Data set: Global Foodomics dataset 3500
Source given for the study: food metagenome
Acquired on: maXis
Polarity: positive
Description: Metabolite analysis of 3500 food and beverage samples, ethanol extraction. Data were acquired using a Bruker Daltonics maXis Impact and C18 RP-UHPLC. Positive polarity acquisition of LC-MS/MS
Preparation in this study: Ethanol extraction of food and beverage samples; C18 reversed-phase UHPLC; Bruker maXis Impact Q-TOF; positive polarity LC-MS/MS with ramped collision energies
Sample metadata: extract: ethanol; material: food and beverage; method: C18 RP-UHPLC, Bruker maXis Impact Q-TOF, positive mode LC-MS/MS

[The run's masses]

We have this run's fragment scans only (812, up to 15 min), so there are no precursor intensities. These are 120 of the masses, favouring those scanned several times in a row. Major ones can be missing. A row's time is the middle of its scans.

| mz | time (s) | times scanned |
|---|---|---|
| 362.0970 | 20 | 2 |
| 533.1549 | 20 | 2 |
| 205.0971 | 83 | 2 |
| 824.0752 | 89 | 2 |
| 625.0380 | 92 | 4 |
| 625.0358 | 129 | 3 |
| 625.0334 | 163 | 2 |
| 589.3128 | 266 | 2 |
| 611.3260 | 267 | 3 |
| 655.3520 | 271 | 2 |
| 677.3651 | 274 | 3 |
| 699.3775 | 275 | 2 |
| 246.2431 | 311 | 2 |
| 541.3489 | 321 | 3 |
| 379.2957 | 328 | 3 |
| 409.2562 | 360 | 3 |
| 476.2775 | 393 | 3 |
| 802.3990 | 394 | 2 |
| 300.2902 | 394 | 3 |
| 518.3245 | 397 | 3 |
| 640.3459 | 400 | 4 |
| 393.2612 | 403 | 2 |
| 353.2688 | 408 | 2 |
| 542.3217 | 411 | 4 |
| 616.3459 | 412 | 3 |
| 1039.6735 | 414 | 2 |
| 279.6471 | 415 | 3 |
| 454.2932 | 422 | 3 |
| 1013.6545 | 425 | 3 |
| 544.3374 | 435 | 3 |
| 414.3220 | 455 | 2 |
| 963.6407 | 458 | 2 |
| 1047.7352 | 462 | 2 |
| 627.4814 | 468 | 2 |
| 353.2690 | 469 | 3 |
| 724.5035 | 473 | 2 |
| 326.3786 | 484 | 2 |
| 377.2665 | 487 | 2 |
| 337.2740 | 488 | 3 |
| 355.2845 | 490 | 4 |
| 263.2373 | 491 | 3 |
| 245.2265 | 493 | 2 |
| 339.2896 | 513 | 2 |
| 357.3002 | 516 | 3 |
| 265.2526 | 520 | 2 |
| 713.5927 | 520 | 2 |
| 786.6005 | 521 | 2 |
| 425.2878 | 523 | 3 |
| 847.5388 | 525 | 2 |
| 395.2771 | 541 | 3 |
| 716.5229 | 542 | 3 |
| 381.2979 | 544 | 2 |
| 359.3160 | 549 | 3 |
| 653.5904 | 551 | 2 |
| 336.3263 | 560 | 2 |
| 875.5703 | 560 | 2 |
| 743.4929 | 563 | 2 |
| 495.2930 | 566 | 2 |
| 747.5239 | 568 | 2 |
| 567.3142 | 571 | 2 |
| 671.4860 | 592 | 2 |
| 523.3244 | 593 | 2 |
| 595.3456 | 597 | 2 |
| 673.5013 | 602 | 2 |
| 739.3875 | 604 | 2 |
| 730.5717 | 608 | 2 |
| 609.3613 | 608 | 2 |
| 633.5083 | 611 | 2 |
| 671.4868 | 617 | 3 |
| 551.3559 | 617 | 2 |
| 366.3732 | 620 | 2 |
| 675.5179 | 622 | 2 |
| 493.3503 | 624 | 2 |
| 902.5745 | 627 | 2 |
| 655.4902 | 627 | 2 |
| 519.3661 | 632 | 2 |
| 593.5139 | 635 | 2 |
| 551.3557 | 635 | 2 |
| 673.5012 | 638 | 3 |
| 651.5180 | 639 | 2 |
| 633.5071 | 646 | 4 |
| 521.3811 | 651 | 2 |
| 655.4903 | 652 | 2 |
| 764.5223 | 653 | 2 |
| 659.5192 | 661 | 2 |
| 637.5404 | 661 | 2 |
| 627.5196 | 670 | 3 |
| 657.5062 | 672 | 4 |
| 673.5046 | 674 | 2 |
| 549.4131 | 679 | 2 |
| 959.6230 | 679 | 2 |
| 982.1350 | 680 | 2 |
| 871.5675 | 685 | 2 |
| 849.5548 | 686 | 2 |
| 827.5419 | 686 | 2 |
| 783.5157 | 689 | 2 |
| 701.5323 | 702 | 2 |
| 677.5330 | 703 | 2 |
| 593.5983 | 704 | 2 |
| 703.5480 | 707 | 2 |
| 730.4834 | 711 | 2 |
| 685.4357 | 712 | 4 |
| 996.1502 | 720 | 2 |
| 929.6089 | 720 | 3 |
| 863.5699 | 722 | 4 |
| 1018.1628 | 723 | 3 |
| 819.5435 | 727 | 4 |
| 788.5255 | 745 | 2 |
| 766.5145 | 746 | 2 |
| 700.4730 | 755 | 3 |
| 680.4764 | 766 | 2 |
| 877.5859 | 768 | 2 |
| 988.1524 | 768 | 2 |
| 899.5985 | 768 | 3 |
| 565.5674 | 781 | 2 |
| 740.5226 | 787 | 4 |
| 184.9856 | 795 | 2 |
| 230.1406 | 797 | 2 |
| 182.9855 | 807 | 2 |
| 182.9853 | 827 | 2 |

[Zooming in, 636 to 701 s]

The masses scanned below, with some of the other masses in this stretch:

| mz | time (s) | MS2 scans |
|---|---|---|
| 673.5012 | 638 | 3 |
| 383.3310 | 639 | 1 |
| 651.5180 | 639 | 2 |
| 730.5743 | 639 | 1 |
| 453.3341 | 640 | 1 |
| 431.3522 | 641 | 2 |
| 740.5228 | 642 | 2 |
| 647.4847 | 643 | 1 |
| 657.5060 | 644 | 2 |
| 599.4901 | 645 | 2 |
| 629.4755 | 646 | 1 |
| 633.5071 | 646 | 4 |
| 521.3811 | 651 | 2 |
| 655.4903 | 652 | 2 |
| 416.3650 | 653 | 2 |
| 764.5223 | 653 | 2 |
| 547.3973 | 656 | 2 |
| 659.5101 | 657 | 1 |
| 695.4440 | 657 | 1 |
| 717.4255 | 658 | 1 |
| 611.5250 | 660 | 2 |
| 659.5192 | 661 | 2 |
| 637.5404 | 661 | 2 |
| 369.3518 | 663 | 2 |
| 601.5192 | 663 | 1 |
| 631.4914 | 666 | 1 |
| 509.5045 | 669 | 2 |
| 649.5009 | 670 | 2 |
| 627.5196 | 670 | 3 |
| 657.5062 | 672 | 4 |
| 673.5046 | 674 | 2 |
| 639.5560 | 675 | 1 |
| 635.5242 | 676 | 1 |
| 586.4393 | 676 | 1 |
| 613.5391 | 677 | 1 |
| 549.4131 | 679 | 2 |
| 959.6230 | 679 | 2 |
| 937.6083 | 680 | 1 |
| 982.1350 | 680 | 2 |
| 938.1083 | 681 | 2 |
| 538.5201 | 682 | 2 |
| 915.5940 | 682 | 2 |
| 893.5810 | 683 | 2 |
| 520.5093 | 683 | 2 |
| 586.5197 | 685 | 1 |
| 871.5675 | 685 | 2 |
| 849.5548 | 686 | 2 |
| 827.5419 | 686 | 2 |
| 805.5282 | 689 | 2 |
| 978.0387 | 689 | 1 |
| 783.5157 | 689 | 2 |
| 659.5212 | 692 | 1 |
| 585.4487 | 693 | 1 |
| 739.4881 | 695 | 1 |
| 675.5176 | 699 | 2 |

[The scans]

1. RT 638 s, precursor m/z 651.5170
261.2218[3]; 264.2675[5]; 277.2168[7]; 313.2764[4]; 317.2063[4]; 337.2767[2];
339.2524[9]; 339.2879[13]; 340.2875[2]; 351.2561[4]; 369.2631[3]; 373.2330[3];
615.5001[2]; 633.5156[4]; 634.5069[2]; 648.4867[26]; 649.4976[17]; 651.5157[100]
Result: Tentative composition C37H72NaO7+. Another ion of the same compound would help confirm this.

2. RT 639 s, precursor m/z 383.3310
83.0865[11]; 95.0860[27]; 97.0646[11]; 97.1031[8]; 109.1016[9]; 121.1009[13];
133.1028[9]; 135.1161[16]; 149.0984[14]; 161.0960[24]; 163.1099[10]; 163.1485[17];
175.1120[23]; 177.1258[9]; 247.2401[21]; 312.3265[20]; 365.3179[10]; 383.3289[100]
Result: Small ions: 163.1485 C12H19+, 161.0960 C11H13O+, 109.1016 C8H13+, 97.0646 C6H9O+, 95.0860 C7H11+.

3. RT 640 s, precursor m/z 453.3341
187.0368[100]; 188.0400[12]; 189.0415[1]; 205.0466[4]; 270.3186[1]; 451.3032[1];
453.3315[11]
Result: Tentative composition C28H46NaO3+. Confidence 0.58.
Fragment ions:
453.3315 = C28H46NaO3+ precursor
187.0368 = C9H8NaO3+
Candidates for C28H46O3 [M+Na]+, with the chance of each:
Cc1c(O)cc2c(c1C=O)OC(C)(CCCC(C)CCCC(C)CCCC(C)C)CC2 (11%)
Cc1cc(O)c(C=O)c2c1OC(C)(CCCC(C)CCCC(C)CCCC(C)C)CC2 (10%)
CC(=O)c1c(O)ccc2c1OC(C)(CCCC(C)CCCC(C)CCCC(C)C)CC2 (6%)
CC(=O)c1cc2c(cc1O)OC(C)(CCCC(C)CCCC(C)CCCC(C)C)CC2 (4%)
not listed (69%)

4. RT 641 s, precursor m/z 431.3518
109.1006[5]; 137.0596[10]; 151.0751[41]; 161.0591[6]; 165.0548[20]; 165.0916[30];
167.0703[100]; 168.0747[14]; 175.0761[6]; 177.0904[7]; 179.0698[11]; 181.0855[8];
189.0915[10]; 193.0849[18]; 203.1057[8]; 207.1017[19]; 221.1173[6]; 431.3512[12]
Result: Ion C28H47O3+, likely [M+H]+ of C28H46O3; structure open. Confidence 0.72.
Fragment ions:
431.3512 = C28H47O3+ precursor
221.1173 = C13H17O3+
207.1017 = C12H15O3+
189.0915 = C12H13O2+
181.0855 = C10H13O3+
179.0698 = C10H11O3+
177.0904 = C11H13O2+
175.0761 = C11H11O2+
167.0703 = C9H11O3+
165.0916 = C10H13O2+
165.0548 = C9H9O3+
161.0591 = C10H9O2+
151.0751 = C9H11O2+
137.0596 = C8H9O2+
109.1006 = C8H13+
Candidates for C28H46O3 [M+H]+, with the chance of each:
CC1=C(C)C2=C(CCC(C)(CCCC(C)CCCC(C)CCCC(C)C)O2)C(=O)C1=O (11%)
CC(=CCC1=C(O)C(C)=C(C)C(=O)C1=O)CCCC(C)CCCC(C)CCCC(C)C (6%)
Cc1c(O)cc2c(c1C)OC(C)(CCCC(C)CCCC(C)CCCC(C)C)CC2=O (5%)
Cc1c(O)cc2c(c1C=O)OC(C)(CCCC(C)CCCC(C)CCCC(C)C)CC2 (3%)
not listed (75%)

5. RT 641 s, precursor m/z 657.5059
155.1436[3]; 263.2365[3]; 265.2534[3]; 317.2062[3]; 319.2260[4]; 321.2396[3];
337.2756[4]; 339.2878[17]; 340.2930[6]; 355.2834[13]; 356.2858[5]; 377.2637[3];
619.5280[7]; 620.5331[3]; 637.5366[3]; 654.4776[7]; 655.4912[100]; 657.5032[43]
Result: Composition C39H70NaO6+; not identified further.

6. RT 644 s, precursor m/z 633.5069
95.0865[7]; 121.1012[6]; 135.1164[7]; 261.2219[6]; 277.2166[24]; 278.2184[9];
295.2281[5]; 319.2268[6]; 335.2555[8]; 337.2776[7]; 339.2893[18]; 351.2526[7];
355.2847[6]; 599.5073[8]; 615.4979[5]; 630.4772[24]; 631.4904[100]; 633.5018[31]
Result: Tentative composition C37H70NaO6+. This scan alone may not settle the call.

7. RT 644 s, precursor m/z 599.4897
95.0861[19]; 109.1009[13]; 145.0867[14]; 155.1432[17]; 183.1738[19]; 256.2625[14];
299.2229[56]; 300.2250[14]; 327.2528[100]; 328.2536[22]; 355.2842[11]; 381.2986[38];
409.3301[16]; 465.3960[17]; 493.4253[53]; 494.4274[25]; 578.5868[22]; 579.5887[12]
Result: Tentative composition C35H67O7+. Confidence 0.54.
Fragment ions:
493.4253 = C31H57O4+
465.3960 = C29H53O4+
355.2842 = C21H39O4+
327.2528 = C19H35O4+
299.2229 = C17H31O4+
183.1738 = C12H23O+
155.1432 = C10H19O+
145.0867 = C7H13O3+
109.1009 = C8H13+
95.0861 = C7H11+

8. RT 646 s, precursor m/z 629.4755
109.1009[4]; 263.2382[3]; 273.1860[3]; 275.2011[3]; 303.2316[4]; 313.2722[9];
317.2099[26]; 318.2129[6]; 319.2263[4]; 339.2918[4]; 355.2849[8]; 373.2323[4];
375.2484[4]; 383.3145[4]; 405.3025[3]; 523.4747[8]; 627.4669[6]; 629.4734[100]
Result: Tentative composition C37H66NaO6+. Confidence 0.79. Likely class: Glycerolipids.
Fragment ions:
523.4747 = C33H63O4+
383.3145 = C21H44NaO4+
355.2849 = C21H39O4+
317.2099 = C18H30NaO3+
303.2316 = C20H31O2+
275.2011 = C18H27O2+
273.1860 = C18H25O2+
263.2382 = C18H31O+
109.1009 = C8H13+

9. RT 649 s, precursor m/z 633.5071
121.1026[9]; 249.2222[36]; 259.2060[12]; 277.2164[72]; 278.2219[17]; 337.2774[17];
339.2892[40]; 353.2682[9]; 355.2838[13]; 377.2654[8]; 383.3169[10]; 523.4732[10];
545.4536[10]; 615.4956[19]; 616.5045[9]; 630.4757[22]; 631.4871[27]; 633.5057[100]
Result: Ion C37H70NaO6+, likely [M+Na]+ of C37H70O6; structure open. Confidence 0.78.
Fragment ions:
633.5057 = C37H70NaO6+ precursor
615.4956 = C37H68NaO5+
545.4536 = C33H62NaO4+
523.4732 = C33H63O4+
383.3169 = C23H43O4+
339.2892 = C21H39O3+
277.2164 = C18H29O2+
259.2060 = C18H27O+
249.2222 = C17H29O+

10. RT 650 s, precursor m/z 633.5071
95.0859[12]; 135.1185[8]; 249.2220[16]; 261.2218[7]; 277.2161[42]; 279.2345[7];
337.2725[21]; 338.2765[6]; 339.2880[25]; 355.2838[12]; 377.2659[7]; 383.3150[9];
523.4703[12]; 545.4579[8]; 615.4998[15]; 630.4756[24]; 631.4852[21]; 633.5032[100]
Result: Small ions: 95.0859 C7H11+.

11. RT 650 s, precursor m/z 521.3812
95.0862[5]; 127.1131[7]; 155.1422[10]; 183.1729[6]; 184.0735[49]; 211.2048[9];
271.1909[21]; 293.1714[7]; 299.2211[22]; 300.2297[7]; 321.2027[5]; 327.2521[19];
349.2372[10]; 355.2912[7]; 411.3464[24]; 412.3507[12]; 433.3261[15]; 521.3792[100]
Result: Small ions: 95.0862 C7H11+.

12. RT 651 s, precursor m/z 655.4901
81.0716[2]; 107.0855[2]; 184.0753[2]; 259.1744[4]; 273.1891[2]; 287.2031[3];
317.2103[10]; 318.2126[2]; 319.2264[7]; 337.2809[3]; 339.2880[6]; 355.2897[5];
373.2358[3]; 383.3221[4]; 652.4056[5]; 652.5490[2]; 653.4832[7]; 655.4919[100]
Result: Tentative composition C39H68NaO6+. This scan alone may not settle the call.

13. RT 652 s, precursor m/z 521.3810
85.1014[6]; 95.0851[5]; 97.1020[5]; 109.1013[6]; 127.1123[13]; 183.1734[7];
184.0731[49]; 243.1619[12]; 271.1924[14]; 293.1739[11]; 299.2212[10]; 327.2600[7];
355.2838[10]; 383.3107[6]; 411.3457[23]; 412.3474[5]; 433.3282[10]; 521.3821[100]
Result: Small ions: 127.1123 C8H15O+, 109.1013 C8H13+, 85.1014 C6H13+.

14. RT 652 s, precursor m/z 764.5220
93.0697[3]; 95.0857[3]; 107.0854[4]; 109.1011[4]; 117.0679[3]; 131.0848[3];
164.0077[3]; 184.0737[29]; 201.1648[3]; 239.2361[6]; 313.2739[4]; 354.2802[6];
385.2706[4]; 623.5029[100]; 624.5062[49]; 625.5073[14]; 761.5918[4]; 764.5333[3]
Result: Composition C43H75NO8P+; not identified further.

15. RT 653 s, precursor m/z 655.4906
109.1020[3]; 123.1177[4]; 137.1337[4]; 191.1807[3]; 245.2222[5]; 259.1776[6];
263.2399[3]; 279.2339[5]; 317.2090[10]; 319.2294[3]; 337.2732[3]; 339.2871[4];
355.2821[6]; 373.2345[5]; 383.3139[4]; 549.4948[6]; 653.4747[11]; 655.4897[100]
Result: Tentative composition C39H68NaO6+. This scan alone may not settle the call.

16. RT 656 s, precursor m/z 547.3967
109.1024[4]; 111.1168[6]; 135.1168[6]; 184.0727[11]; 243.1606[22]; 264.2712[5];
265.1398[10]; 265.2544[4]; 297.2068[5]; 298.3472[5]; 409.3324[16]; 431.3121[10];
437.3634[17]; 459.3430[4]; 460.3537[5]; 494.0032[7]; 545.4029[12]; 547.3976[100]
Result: Small ions: 135.1168 C10H15+, 111.1168 C8H15+.

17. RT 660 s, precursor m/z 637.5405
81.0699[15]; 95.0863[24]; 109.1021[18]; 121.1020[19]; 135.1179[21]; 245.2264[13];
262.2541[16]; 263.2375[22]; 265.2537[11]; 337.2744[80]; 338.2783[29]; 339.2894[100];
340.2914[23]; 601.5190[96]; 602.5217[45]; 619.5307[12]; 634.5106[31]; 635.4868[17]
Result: Tentative composition C39H73O6+.
Fragment ions:
619.5307 = C39H71O5+
601.5190 = C39H69O4+
339.2894 = C21H39O3+
337.2744 = C21H37O3+
265.2537 = C18H33O+
263.2375 = C18H31O+
245.2264 = C18H29+
135.1179 = C10H15+
121.1020 = C9H13+
109.1021 = C8H13+
95.0863 = C7H11+
81.0699 = C6H9+

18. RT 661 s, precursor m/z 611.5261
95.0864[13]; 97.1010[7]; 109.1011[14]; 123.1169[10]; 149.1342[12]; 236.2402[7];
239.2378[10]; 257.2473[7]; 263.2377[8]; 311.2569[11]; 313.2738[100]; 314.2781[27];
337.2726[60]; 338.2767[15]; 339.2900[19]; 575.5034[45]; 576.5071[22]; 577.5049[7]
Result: Ion C37H71O6+, likely [M+H]+ of C37H70O6; structure open. Confidence 0.96.
Fragment ions:
575.5034 = C37H67O4+
339.2900 = C21H39O3+
313.2738 = C19H37O3+
263.2377 = C18H31O+
257.2473 = C16H33O2+
239.2378 = C16H31O+
123.1169 = C9H15+
109.1011 = C8H13+
97.1010 = C7H13+
95.0864 = C7H11+

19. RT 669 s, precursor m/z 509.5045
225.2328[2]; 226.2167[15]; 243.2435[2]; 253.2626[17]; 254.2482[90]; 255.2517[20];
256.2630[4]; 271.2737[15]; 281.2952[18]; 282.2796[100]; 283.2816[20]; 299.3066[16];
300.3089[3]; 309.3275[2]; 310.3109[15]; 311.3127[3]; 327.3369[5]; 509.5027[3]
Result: [M+H]+ of C32H64N2O2; a weak lead is N-[2-(tetradecanoylamino)ethyl]hexadecanamide, CCCCCCCCCCCCCCCC(=O)NCCNC(=O)CCCCCCCCCCCCC or something close to it. Confidence 0.50. Likely class: Fatty Acyls.
Fragment ions:
509.5027 = C32H65N2O2+ precursor
327.3369 = C20H43N2O+
310.3109 = C20H40NO+
299.3066 = C18H39N2O+
282.2796 = C18H36NO+
281.2952 = C18H37N2+
256.2630 = C16H34NO+
254.2482 = C16H32NO+
226.2167 = C14H28NO+

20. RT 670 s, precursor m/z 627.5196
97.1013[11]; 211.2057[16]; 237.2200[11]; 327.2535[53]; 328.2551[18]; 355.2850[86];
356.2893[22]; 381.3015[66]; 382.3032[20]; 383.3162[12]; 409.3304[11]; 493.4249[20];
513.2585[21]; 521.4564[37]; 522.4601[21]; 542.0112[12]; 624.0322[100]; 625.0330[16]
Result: Small ions: 97.1013 C7H13+.

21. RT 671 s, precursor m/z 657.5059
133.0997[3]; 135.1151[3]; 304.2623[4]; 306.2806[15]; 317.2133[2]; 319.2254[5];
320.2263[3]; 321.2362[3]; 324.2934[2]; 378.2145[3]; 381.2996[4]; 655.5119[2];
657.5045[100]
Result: Composition C39H70NaO6+; not identified further. This scan alone may not settle the call.

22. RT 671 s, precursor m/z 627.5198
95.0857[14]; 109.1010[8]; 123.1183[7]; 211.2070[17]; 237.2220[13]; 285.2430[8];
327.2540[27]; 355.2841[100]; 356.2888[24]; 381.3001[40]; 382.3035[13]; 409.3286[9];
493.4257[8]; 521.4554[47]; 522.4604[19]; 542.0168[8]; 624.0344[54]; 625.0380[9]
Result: Small ions: 109.1010 C8H13+, 95.0857 C7H11+.

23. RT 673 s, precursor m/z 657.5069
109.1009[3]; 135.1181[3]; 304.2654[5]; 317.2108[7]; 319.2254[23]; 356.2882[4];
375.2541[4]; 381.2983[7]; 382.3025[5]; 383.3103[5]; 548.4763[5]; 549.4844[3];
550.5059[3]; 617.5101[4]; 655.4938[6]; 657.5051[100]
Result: Tentative composition C39H70NaO6+. Confidence 0.75.
Fragment ions:
657.5051 = C39H70NaO6+ precursor
381.2983 = C21H42NaO4+
375.2541 = C23H35O4+
319.2254 = C18H32NaO3+
317.2108 = C20H29O3+
109.1009 = C8H13+

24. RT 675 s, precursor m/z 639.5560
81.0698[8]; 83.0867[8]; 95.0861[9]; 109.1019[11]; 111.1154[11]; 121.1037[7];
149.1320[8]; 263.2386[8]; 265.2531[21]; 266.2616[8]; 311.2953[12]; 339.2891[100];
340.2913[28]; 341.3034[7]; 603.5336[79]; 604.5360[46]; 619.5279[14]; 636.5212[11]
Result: Tentative composition C39H75O6+.

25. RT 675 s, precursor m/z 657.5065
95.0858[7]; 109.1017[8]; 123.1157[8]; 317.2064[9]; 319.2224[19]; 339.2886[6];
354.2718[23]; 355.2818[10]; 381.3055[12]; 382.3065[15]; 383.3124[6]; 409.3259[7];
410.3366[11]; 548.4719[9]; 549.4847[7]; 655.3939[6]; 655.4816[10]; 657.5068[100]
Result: Composition C39H70NaO6+; not identified further. This scan alone may not settle the call.

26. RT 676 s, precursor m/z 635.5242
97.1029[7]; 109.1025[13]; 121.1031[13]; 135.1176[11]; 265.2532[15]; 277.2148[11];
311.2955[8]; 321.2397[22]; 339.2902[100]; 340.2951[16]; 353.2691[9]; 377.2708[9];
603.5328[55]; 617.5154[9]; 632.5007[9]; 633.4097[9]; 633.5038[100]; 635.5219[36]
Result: Composition C39H71O6+; not identified further.

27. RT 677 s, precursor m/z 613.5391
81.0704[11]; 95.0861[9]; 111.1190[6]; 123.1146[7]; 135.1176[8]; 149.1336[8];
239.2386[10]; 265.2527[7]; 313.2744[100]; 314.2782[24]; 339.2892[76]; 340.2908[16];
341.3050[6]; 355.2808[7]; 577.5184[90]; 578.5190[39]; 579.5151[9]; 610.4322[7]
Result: [M+H]+ of C37H72O6; a weak lead is CCCCCCCCCCCCCCCC(=O)OC(CCCCCCCCCCC)CCCCCC(=O)OCC(O)CO or something close to it. Confidence 0.52.
Fragment ions:
341.3050 = C21H41O3+
339.2892 = C21H39O3+
313.2744 = C19H37O3+
265.2527 = C18H33O+
149.1336 = C11H17+
135.1176 = C10H15+
95.0861 = C7H11+
81.0704 = C6H9+

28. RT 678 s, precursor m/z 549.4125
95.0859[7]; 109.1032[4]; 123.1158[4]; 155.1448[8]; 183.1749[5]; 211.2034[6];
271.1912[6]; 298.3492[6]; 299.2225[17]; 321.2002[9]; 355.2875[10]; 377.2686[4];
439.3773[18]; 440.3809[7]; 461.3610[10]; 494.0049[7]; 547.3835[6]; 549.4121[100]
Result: Tentative composition C31H58NaO6+.

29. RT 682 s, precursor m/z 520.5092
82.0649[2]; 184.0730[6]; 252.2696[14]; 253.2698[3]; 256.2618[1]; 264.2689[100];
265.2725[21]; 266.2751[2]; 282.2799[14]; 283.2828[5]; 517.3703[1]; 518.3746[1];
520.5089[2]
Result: Cer 18:1;O2/16:0, C34H67NO3, [M+H-H2O]+; ceramide by its class-specific fragments.
Fragment ions:
520.5089 = C34H66NO2+ precursor
282.2799 = C18H36NO+
264.2689 = C18H34N+
252.2696 = C17H34N+

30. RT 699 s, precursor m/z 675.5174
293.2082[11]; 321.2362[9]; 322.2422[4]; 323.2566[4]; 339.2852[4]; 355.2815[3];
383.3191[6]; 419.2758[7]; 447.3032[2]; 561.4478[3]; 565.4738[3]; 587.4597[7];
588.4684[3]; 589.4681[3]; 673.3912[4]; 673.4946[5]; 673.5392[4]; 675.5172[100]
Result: Tentative composition C39H72NaO7+. This scan alone may not settle the call.

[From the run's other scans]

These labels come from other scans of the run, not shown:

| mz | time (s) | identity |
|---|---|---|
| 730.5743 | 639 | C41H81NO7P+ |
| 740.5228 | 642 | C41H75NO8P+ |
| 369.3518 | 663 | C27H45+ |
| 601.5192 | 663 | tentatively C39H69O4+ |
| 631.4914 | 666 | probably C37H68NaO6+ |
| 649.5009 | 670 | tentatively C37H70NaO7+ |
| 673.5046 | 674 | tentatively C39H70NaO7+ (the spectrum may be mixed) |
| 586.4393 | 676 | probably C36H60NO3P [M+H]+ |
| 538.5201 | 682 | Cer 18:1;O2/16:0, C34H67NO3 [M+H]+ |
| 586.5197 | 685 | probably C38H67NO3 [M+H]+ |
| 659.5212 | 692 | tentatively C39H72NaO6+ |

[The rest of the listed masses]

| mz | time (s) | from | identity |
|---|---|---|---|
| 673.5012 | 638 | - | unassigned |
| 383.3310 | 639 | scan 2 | unassigned |
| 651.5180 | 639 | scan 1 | tentatively C37H72NaO7+ |
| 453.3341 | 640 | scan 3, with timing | probably [M+Na]+ of the molecule that gives 431.3522 (C28H46O3) |
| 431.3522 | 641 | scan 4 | probably C28H46O3 [M+H]+ |
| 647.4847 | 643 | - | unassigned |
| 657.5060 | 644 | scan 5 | probably C39H70NaO6+ |
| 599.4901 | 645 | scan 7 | tentatively C35H67O7+ |
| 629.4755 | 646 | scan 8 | tentatively C37H66NaO6+ |
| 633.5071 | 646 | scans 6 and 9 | probably C37H70O6 [M+Na]+ |
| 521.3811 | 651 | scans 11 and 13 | unassigned |
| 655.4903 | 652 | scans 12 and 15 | tentatively C39H68NaO6+ |
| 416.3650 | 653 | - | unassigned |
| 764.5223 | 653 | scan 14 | probably C43H75NO8P+ |
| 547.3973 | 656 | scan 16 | unassigned |
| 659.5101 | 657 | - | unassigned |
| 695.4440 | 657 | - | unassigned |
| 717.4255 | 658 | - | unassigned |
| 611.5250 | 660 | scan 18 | probably C37H70O6 [M+H]+ |
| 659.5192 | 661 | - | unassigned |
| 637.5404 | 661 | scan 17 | tentatively C39H73O6+ |
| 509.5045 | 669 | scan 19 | tentatively N-[2-(tetradecanoylamino)ethyl]hexadecanamide or an isomer, C32H64N2O2 [M+H]+, usually a lab contaminant |
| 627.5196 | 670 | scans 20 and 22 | unassigned |
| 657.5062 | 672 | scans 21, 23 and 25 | probably C39H70NaO6+ |
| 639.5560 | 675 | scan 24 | tentatively C39H75O6+ |
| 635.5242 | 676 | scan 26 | probably C39H71O6+ |
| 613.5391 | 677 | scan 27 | tentatively CCCCCCCCCCCCCCCC(=O)OC(CCCCCCCCCCC)CCCCCC(=O)OCC(O)CO or an isomer, C37H72O6 [M+H]+ |
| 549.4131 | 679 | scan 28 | tentatively C31H58NaO6+ |
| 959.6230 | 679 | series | probably a PEG-type polymer or detergent, in a series 44.026 Da apart in neutral mass |
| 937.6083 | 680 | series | probably a PEG-type polymer or detergent, in a series 44.026 Da apart in neutral mass |
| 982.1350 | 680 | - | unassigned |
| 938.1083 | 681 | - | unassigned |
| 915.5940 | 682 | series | probably a PEG-type polymer or detergent, in a series 44.026 Da apart in neutral mass |
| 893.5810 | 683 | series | probably a PEG-type polymer or detergent, in a series 44.026 Da apart in neutral mass |
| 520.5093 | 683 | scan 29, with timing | probably [M+H-H2O]+ of the molecule that gives 538.5201 (Cer 18:1;O2/16:0) |
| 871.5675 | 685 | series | probably a PEG-type polymer or detergent, in a series 44.026 Da apart in neutral mass |
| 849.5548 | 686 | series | probably a PEG-type polymer or detergent, in a series 44.026 Da apart in neutral mass |
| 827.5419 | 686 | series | probably a PEG-type polymer or detergent, in a series 44.026 Da apart in neutral mass |
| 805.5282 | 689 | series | probably a PEG-type polymer or detergent, in a series 44.026 Da apart in neutral mass |
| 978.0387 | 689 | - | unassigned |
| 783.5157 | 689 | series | probably a PEG-type polymer or detergent, in a series 44.026 Da apart in neutral mass |
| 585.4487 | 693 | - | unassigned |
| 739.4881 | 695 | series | probably a PEG-type polymer or detergent, in a series 44.026 Da apart in neutral mass |
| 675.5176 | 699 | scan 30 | tentatively C39H72NaO7+ |

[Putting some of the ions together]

- At 641 s, 2 masses probably come from one molecule, C28H46O3: 431.3522 [M+H]+ and 453.3341 [M+Na]+.
- At 682 s, 2 masses probably come from one molecule, Cer 18:1;O2/16:0 (C34H67NO3): 538.5201 [M+H]+ and 520.5093 [M+H-H2O]+.